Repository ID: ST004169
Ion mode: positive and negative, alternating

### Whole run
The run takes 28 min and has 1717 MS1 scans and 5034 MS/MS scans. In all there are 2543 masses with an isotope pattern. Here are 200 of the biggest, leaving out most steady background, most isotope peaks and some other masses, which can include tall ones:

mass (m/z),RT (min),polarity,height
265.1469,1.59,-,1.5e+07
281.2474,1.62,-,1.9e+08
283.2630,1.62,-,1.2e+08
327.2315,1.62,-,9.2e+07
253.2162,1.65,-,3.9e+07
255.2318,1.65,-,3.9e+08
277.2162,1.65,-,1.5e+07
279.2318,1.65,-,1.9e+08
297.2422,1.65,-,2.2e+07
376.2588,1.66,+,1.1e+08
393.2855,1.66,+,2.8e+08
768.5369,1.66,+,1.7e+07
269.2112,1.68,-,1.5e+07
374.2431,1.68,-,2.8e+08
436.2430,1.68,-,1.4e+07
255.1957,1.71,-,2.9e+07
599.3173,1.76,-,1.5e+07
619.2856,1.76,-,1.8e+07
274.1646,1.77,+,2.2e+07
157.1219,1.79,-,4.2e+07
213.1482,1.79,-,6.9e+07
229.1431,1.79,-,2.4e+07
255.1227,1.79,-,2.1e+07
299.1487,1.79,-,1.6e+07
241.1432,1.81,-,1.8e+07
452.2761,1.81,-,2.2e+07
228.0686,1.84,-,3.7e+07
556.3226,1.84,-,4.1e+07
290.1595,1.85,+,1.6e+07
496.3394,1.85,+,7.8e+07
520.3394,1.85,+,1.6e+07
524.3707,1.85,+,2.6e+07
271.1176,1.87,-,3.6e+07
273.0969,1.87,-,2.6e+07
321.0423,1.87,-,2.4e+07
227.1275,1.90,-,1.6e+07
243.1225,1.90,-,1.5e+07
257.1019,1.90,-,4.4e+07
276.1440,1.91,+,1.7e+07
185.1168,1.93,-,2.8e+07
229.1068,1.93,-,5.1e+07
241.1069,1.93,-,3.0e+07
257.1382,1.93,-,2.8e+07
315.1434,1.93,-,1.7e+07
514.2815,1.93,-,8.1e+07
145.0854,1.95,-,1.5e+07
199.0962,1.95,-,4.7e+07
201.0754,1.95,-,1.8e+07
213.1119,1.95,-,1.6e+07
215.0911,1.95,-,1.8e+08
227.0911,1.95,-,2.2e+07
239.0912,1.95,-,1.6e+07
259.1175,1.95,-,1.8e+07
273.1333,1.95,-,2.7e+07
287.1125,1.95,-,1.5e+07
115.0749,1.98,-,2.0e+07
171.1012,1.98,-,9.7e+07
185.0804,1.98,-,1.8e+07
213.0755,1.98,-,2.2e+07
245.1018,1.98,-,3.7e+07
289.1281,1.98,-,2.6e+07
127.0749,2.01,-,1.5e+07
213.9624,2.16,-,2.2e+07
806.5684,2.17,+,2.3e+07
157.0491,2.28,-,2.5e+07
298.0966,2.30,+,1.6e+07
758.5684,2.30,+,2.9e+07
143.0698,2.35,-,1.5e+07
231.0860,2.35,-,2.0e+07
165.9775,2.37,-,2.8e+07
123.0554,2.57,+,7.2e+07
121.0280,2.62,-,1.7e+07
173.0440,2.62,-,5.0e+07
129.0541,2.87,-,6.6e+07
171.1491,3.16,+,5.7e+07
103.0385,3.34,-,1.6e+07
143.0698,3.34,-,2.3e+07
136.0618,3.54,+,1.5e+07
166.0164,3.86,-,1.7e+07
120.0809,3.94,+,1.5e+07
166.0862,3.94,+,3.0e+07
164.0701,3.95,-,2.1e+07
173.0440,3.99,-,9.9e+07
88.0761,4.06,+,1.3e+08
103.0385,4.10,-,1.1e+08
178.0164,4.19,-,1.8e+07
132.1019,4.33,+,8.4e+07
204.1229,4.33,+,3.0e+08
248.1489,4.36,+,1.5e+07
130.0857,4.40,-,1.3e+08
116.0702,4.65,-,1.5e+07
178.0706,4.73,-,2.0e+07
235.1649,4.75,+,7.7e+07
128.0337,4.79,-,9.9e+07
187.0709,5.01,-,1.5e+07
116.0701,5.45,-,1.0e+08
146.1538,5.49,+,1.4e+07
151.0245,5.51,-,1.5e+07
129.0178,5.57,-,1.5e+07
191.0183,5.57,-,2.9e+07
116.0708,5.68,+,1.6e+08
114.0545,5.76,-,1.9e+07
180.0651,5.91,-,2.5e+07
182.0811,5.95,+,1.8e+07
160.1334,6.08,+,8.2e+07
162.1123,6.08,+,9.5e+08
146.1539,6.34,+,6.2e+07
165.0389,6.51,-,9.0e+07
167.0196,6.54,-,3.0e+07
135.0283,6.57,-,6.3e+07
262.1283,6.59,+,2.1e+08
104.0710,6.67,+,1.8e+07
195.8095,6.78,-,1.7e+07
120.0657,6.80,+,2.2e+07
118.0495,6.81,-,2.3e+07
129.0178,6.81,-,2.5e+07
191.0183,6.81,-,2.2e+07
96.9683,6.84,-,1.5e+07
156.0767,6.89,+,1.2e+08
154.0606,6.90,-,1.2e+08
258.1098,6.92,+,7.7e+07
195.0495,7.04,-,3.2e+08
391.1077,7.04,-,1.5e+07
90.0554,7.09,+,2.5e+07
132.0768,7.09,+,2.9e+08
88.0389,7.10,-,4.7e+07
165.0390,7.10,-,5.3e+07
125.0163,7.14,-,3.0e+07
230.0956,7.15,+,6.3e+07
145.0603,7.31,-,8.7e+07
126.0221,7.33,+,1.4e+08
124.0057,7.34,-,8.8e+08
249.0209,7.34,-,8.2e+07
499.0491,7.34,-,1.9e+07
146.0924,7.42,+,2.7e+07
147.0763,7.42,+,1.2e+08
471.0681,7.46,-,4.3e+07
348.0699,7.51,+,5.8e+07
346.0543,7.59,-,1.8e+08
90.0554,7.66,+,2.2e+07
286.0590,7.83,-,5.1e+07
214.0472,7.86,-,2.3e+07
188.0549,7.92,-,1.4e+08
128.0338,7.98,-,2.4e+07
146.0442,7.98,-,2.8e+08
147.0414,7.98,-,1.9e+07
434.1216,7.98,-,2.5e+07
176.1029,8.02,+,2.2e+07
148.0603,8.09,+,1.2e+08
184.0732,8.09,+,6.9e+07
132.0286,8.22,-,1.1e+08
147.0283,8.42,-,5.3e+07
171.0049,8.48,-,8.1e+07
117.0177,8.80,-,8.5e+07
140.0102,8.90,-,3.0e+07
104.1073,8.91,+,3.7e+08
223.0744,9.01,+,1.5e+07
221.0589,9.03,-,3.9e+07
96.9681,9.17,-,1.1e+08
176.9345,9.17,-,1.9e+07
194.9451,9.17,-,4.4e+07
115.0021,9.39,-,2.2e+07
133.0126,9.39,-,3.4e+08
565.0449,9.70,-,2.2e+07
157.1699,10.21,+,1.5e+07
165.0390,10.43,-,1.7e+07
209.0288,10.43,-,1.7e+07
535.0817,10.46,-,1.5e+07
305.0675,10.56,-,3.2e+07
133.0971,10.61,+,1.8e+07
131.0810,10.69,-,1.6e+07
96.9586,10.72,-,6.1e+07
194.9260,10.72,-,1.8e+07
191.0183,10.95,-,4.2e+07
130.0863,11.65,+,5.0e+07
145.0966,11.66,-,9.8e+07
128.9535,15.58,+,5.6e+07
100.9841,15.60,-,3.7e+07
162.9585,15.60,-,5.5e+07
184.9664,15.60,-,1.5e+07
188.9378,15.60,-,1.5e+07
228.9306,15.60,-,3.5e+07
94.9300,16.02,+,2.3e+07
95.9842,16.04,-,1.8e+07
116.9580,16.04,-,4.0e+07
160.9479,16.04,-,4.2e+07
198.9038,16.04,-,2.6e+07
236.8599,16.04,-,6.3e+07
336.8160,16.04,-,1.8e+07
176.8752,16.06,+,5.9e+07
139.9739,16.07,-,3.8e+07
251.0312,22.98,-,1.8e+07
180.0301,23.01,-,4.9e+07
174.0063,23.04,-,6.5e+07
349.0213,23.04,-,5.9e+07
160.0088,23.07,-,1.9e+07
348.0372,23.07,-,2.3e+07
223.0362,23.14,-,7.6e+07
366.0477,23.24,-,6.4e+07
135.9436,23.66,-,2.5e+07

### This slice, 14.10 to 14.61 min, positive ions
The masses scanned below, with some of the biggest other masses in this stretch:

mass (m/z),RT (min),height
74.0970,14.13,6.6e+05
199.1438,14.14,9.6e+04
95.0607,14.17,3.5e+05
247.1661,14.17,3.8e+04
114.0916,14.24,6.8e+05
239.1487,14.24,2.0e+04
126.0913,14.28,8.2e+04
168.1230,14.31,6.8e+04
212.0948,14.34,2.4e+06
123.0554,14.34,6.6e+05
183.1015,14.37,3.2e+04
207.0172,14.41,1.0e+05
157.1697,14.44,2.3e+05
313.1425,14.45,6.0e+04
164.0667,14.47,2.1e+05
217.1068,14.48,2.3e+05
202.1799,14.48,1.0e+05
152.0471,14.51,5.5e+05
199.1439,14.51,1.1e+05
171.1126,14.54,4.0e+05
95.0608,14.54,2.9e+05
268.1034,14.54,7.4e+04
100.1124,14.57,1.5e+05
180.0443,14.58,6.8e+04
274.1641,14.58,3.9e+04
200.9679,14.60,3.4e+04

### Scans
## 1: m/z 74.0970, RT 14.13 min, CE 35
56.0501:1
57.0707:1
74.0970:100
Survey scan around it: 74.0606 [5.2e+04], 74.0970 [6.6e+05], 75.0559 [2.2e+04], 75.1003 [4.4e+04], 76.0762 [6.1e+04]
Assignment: Best ion formula, uncertain: C4H12N+. Likely class: Organonitrogen compounds.
Assigned peaks:
57.0707 C4H9+ loss of NH3
74.0970 C4H12N+ (precursor)

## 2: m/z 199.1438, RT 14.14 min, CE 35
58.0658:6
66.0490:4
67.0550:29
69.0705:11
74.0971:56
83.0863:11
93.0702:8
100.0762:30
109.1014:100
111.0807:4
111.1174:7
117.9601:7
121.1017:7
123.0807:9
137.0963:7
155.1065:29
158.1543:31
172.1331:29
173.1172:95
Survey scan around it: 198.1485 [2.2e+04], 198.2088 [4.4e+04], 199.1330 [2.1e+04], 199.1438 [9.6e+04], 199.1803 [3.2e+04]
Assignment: Composition C10H19N2O2+; not identified further.
Assigned peaks:
58.0658 C3H8N+
67.0550 C5H7+
69.0705 C5H9+
74.0971 C4H12N+
83.0863 C6H11+
93.0702 C7H9+
100.0762 C5H10NO+ loss of C5H9NO
109.1014 C8H13+ loss of C2H6N2O2
111.0807 C7H11O+ loss of C3H8N2O
111.1174 C8H15+ loss of C2H4N2O2
121.1017 C9H13+ loss of CH6N2O2
123.0807 C8H11O+ loss of C2H8N2O
137.0963 C9H13O+ loss of CH6N2O
155.1065 C9H15O2+ loss of CH4N2
172.1331 C9H18NO2+ loss of HCN

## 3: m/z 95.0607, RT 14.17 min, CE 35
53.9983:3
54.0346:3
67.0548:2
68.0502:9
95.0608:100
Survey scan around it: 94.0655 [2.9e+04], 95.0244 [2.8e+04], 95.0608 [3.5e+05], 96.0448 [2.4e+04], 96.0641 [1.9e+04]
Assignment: Likely formula C5H6N2 ([M+H]+, ion C5H7N2+).
Candidates for C5H6N2 [M+H]+, with the chance of each:
Glutaronitrile, N#CCCCC#N, p=0.15
2-methylpyrazine, Cc1cnccn1, p=0.07
none of these, p=0.78
Assigned peaks:
54.0346 C3H4N+ loss of C2H3N
68.0502 C4H6N+ loss of HCN
95.0608 C5H7N2+ (precursor)

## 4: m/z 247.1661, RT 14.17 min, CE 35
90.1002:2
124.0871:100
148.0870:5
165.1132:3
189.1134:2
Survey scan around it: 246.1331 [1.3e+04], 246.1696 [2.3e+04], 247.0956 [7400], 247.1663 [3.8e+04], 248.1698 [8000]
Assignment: Best ion formula, uncertain: C12H19N6+.
Assigned peaks:
124.0871 C6H10N3+
148.0870 C8H10N3+ loss of C4H9N3

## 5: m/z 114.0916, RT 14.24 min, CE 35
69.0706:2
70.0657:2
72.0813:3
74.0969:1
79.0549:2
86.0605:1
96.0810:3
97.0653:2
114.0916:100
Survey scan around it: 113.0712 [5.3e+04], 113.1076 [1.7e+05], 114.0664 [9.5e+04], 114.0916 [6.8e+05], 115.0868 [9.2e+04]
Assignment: Composition C6H12NO+; not identified further.
Assigned peaks:
69.0706 C5H9+ loss of CH3NO
70.0657 C4H8N+ loss of C2H4O
72.0813 C4H10N+ loss of C2H2O
79.0549 C6H7+ loss of H2O + NH3
86.0605 C4H8NO+ loss of C2H4
96.0810 C6H10N+ loss of H2O
97.0653 C6H9O+ loss of NH3
114.0916 C6H12NO+ (precursor)

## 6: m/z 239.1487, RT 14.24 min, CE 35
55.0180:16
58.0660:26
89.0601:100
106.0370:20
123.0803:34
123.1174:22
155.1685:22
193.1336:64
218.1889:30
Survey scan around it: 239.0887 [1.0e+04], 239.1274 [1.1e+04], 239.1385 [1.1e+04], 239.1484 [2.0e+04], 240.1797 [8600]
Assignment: Small ions: 89.0601 C4H9O2+, 58.0660 C3H8N+, 55.0180 C3H3O+. The spectrum may be mixed.

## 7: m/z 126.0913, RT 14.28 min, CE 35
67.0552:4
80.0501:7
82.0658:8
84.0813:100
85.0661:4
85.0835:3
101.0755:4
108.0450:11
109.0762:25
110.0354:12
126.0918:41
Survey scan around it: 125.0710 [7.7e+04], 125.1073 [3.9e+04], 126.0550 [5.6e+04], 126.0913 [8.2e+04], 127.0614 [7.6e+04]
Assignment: Best ion formula, uncertain: C7H12NO+. The spectrum may be mixed.
Assigned peaks:
67.0552 C5H7+ loss of C2H5NO
80.0501 C5H6N+ loss of C2H6O
82.0658 C5H8N+ loss of C2H4O
84.0813 C5H10N+ loss of C2H2O
126.0918 C7H12NO+ (precursor)

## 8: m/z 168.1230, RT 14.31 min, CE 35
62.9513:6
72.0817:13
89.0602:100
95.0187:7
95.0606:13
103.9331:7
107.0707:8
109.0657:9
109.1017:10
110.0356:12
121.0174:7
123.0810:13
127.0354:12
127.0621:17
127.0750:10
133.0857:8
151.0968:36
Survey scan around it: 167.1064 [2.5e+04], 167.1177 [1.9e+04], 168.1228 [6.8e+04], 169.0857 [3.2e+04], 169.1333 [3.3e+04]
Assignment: Best ion formula, uncertain: C6H18NO4+.
Candidates for C6H14O4 [M+NH4]+, with the chance of each:
Triethylene glycol, OCCOCCOCCO, p=0.32
none of these, p=0.68
Assigned peaks:
89.0602 C4H9O2+
107.0707 C4H11O3+ loss of C2H7NO
133.0857 C6H13O3+ loss of H2O + NH3
151.0968 C6H15O4+ loss of NH3

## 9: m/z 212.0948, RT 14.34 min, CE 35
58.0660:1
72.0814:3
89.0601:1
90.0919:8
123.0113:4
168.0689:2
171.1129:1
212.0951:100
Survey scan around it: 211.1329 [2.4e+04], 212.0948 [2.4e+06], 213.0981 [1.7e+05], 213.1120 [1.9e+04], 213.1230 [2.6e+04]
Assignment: Composition C7H18NO4S+; not identified further.
Assigned peaks:
58.0660 C3H8N+
72.0814 C4H10N+
89.0601 C4H9O2+
90.0919 C4H12NO+
123.0113 C3H7O3S+ loss of C4H11NO
168.0689 C5H14NO3S+ loss of C2H4O
212.0951 C7H18NO4S+ (precursor)

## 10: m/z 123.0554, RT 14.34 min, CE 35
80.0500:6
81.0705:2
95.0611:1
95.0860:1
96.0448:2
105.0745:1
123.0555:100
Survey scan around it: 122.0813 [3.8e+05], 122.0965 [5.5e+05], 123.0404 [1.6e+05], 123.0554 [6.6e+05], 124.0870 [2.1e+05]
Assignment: Tentatively Nicotinamide, NC(=O)c1cccnc1 or a related isomer (C6H6N2O, [M+H]+).
Candidates for C6H6N2O [M+H]+, with the chance of each:
Nicotinamide, NC(=O)c1cccnc1, p=0.45
Isonicotinamide, NC(=O)c1ccncc1, p=0.05
none of these, p=0.50
Assigned peaks:
80.0500 C5H6N+ loss of HNCO
95.0611 C5H7N2+ loss of CO
96.0448 C5H6NO+ loss of HCN
123.0555 C6H7N2O+ (precursor)

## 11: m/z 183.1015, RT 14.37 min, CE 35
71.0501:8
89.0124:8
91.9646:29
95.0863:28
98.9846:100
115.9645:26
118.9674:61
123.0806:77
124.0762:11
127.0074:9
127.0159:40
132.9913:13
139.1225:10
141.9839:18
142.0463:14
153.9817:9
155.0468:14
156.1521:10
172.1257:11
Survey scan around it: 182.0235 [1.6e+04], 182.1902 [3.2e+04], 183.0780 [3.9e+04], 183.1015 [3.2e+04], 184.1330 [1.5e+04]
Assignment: Neutral losses: C2H4O2 to 123.0806. Small ions: 95.0863 C7H11+. The spectrum may be mixed.

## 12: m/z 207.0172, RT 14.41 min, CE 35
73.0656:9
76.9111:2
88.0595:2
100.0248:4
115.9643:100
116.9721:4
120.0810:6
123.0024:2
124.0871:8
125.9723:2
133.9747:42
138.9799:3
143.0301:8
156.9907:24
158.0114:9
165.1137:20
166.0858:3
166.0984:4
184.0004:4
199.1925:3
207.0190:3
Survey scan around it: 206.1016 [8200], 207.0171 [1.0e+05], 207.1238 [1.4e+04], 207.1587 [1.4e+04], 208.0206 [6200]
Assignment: Likely inorganic or metal-containing ion. This scan alone may not settle the call.

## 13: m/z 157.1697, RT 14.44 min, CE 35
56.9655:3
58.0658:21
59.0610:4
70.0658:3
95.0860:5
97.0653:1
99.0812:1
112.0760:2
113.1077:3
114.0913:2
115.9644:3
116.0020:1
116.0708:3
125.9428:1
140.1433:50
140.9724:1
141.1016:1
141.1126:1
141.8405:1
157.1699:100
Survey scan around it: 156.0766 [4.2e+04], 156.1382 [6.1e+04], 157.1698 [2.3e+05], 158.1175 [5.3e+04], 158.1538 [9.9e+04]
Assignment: Likely formula C9H20N2 ([M+H]+, ion C9H21N2+).
Assigned peaks:
58.0658 C3H8N+ loss of C6H13N
59.0610 C2H7N2+ loss of C7H14
70.0658 C4H8N+ loss of C5H13N
113.1077 C6H13N2+ loss of C3H8
140.1433 C9H18N+ loss of NH3
157.1699 C9H21N2+ (precursor)

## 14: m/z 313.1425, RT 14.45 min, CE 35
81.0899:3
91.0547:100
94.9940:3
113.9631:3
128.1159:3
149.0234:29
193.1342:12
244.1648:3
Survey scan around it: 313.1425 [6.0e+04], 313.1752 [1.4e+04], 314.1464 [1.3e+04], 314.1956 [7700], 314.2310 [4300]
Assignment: [M+H]+ of C19H20O4; probably Benzyl butyl phthalate, CCCCOC(=O)c1ccccc1C(=O)OCc1ccccc1 or a near isomer.
Assigned peaks:
91.0547 C7H7+
149.0234 C8H5O3+

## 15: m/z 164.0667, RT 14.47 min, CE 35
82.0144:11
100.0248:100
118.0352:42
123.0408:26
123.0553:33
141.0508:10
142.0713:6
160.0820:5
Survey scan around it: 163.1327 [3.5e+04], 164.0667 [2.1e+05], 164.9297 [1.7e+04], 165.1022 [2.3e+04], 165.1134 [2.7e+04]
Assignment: Probably not a sample metabolite as such: magnesium adduct ion, MgC6H10N3O+.

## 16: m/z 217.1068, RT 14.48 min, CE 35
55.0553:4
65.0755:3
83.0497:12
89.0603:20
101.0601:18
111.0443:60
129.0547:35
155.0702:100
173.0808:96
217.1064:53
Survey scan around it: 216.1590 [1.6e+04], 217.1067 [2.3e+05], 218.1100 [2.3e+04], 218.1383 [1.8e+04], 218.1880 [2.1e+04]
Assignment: Tentatively Lactone G (AA-DEG), O=C1CCCCC(=O)OCCOCCO1 (C10H16O5, [M+H]+). This scan alone may not settle the call.
Candidates for C10H16O5 [M+H]+, with the chance of each:
Lactone G (AA-DEG), O=C1CCCCC(=O)OCCOCCO1, p=0.58
none of these, p=0.42
Assigned peaks:
55.0553 C4H7+
83.0497 C5H7O+
89.0603 C4H9O2+
101.0601 C5H9O2+
111.0443 C6H7O2+
129.0547 C6H9O3+ loss of C4H8O2
155.0702 C8H11O3+ loss of C2H6O2
173.0808 C8H13O4+ loss of C2H4O
217.1064 C10H17O5+ (precursor)

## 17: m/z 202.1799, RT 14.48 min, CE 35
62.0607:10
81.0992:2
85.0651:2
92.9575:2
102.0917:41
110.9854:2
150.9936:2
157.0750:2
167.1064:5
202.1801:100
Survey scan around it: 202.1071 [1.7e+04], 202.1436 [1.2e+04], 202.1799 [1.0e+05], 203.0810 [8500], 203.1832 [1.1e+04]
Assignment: Tentatively 4-Hydroxy-1-(2-hydroxyethyl)-2,2,6,6-tetramethylpiperidine, CC1(C)CC(O)CC(C)(C)N1CCO or a related isomer (C11H23NO2, [M+H]+).
Candidates for C11H23NO2 [M+H]+, with the chance of each:
4-Hydroxy-1-(2-hydroxyethyl)-2,2,6,6-tetramethylpiperidine, CC1(C)CC(O)CC(C)(C)N1CCO, p=0.38
1-(2-hydroxyethyl)-2,2,5,6-tetramethylpiperidin-4-ol, CC1C(O)CC(C)(C)N(CCO)C1C, p=0.04
1-(2-hydroxyethyl)-2,2,5,5-tetramethylpiperidin-4-ol, CC1(C)CN(CCO)C(C)(C)CC1O, p=0.04
none of these, p=0.54
Assigned peaks:
62.0607 C2H8NO+
85.0651 C5H9O+
102.0917 C5H12NO+
202.1801 C11H24NO2+ (precursor)

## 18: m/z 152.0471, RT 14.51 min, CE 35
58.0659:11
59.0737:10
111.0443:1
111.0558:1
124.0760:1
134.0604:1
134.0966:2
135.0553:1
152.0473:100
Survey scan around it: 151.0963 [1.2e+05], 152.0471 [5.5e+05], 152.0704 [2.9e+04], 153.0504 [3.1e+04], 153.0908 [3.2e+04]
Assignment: Tentatively Caprolactam, OC1=NCCCCC1 (C6H11NO, [M+K]+). Another ion of the same compound would help confirm this.
Assigned peaks:
58.0659 C3H8N+ loss of C3H3KO
152.0473 C6H11KNO+ (precursor)

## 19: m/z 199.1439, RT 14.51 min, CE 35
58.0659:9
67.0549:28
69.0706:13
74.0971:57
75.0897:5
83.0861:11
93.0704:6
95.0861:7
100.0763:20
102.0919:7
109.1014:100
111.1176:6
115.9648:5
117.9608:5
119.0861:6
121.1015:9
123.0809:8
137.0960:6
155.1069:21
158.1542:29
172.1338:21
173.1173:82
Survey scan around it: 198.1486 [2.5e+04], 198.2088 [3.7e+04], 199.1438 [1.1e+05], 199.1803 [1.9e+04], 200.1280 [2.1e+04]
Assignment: Composition C10H19N2O2+; not identified further.
Assigned peaks:
58.0659 C3H8N+
67.0549 C5H7+
69.0706 C5H9+
74.0971 C4H12N+
83.0861 C6H11+
93.0704 C7H9+
95.0861 C7H11+
100.0763 C5H10NO+ loss of C5H9NO
102.0919 C5H12NO+ loss of C5H7NO
109.1014 C8H13+ loss of C2H6N2O2
111.1176 C8H15+ loss of C2H4N2O2
119.0861 C9H11+
121.1015 C9H13+ loss of CH6N2O2
123.0809 C8H11O+ loss of C2H8N2O
137.0960 C9H13O+ loss of CH6N2O
155.1069 C9H15O2+ loss of CH4N2
172.1338 C9H18NO2+ loss of HCN

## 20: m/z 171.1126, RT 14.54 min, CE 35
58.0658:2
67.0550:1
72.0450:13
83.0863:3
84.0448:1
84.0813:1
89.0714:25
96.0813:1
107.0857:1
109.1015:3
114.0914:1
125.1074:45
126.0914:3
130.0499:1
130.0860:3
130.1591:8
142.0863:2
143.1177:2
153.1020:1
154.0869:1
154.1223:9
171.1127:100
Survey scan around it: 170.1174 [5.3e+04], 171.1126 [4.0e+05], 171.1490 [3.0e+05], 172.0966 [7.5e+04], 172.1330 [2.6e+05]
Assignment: Composition C8H15N2O2+; not identified further.
Candidates for C8H14N2O2 [M+H]+, with the chance of each:
2-methyl-5-propan-2-yl-2,5-dihydropyrazine-3,6-diol, CC1N=C(O)C(C(C)C)N=C1O, p=0.10
1,5-diazecane-2,6-dione, O=C1CCCCNC(=O)CCN1, p=0.05
none of these, p=0.85
Assigned peaks:
58.0658 C3H8N+
72.0450 C3H6NO+ loss of C5H9NO
83.0863 C6H11+ loss of C2H4N2O2
89.0714 C3H9N2O+ loss of C5H6O
125.1074 C7H13N2+ loss of CH2O2
126.0914 C7H12NO+ loss of CH3NO
130.0860 C6H12NO2+ loss of C2H3N
143.1177 C7H15N2O+ loss of CO
171.1127 C8H15N2O2+ (precursor)

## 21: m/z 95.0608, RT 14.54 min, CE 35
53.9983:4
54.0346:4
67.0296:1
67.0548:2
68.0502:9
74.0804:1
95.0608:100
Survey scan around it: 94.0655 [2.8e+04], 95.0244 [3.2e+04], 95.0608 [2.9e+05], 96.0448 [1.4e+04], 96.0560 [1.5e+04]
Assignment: Composition C5H7N2+; not identified further.
Assigned peaks:
54.0346 C3H4N+ loss of C2H3N
67.0296 C3H3N2+ loss of C2H4
68.0502 C4H6N+ loss of HCN
95.0608 C5H7N2+ (precursor)

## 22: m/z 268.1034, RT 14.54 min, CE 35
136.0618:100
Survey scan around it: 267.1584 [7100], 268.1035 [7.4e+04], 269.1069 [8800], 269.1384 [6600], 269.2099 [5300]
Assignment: Composition C10H14N5O4+; not identified further.
Candidates for C10H13N5O4 [M+H]+, with the chance of each:
Adenosine, Nc1ncnc2c1ncn2C1OC(CO)C(O)C1O, p=0.15
2-(hydroxymethyl)-5-(2-imino-1H-purin-9-yl)oxolane-3,4-diol, N=c1nc2c(c[nH]1)ncn2C1OC(CO)C(O)C1O, p=0.03
none of these, p=0.82
Assigned peaks:
136.0618 C5H6N5+

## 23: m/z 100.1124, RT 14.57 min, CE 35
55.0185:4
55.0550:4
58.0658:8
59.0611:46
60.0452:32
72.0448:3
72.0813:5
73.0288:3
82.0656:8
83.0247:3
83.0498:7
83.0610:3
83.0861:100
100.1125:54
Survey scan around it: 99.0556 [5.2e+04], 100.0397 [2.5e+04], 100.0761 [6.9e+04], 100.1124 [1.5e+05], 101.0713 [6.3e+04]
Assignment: Composition C6H14N+; not identified further. Likely class: Organonitrogen compounds.
Assigned peaks:
55.0550 C4H7+ loss of C2H7N
58.0658 C3H8N+ loss of C3H6
72.0813 C4H10N+ loss of C2H4
83.0861 C6H11+ loss of NH3
100.1125 C6H14N+ (precursor)

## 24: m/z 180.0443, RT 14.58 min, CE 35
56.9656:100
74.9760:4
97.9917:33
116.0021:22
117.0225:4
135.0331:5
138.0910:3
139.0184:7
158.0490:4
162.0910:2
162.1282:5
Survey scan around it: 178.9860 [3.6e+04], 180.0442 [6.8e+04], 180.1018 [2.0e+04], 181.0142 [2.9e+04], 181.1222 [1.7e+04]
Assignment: Probably not a sample metabolite as such: calcium adduct ion, CaC6H10N3O+.

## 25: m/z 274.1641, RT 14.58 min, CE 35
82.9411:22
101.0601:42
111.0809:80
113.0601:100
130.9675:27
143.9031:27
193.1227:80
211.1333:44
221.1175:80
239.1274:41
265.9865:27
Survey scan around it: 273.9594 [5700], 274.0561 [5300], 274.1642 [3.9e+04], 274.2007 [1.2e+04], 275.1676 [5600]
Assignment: Likely formula C13H20O5 ([M+NH4]+, ion C13H24NO5+).
Assigned peaks:
101.0601 C5H9O2+
111.0809 C7H11O+
113.0601 C6H9O2+
193.1227 C12H17O2+
211.1333 C12H19O3+ loss of CH5NO2
221.1175 C13H17O3+ loss of 2 H2O + NH3
239.1274 C13H19O4+ loss of H2O + NH3

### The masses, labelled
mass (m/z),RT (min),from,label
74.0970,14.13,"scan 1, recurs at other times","tentatively C4H12N+ (perhaps background, or a peak's tail)"
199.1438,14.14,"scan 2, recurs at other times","C10H19N2O2+ (perhaps background, or a peak's tail)"
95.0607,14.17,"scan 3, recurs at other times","probably C5H6N2 [M+H]+ (perhaps background, or a peak's tail)"
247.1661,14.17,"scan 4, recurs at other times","tentatively C12H19N6+ (perhaps background, or a peak's tail)"
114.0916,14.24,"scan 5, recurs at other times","C6H12NO+ (perhaps background, or a peak's tail)"
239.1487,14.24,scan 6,not assigned
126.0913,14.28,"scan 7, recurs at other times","tentatively C7H12NO+ (the spectrum may be mixed) (perhaps background, or a peak's tail)"
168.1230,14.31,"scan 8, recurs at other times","tentatively C6H18NO4+ (perhaps background, or a peak's tail)"
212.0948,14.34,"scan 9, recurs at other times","C7H18NO4S+ (perhaps background, or a peak's tail)"
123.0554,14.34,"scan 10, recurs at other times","tentatively Nicotinamide or an isomer, C6H6N2O [M+H]+ (perhaps background, or a peak's tail)"
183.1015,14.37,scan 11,not assigned
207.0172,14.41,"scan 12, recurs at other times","probably an inorganic or metal-containing ion (perhaps background, or a peak's tail)"
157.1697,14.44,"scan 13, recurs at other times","probably C9H20N2 [M+H]+ (perhaps background, or a peak's tail)"
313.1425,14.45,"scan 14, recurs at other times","likely Benzyl butyl phthalate or an isomer, C19H20O4 [M+H]+, usually a lab contaminant (perhaps background, or a peak's tail)"
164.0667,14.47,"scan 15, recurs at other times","probably a magnesium adduct ion (perhaps background, or a peak's tail)"
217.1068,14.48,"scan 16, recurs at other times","tentatively Lactone G (AA-DEG), C10H16O5 [M+H]+, usually a lab contaminant (perhaps background, or a peak's tail)"
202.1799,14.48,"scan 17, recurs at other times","tentatively 4-Hydroxy-1-(2-hydroxyethyl)-2,2,6,6-tetramethylpiperidine or an isomer, C11H23NO2 [M+H]+, usually a lab contaminant (perhaps background, or a peak's tail)"
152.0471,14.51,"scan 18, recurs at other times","tentatively Caprolactam, C6H11NO [M+K]+, usually a lab contaminant (perhaps background, or a peak's tail)"
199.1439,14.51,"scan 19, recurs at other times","C10H19N2O2+ (perhaps background, or a peak's tail)"
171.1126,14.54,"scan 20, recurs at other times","C8H15N2O2+ (perhaps background, or a peak's tail)"
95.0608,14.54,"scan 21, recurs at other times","C5H7N2+ (perhaps background, or a peak's tail)"
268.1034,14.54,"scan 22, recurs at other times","C10H14N5O4+ (perhaps background, or a peak's tail)"
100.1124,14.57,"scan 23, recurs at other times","C6H14N+ (perhaps background, or a peak's tail)"
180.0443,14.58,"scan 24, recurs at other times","probably a calcium adduct ion (perhaps background, or a peak's tail)"
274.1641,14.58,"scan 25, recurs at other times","probably C13H20O5 [M+NH4]+ (perhaps background, or a peak's tail)"
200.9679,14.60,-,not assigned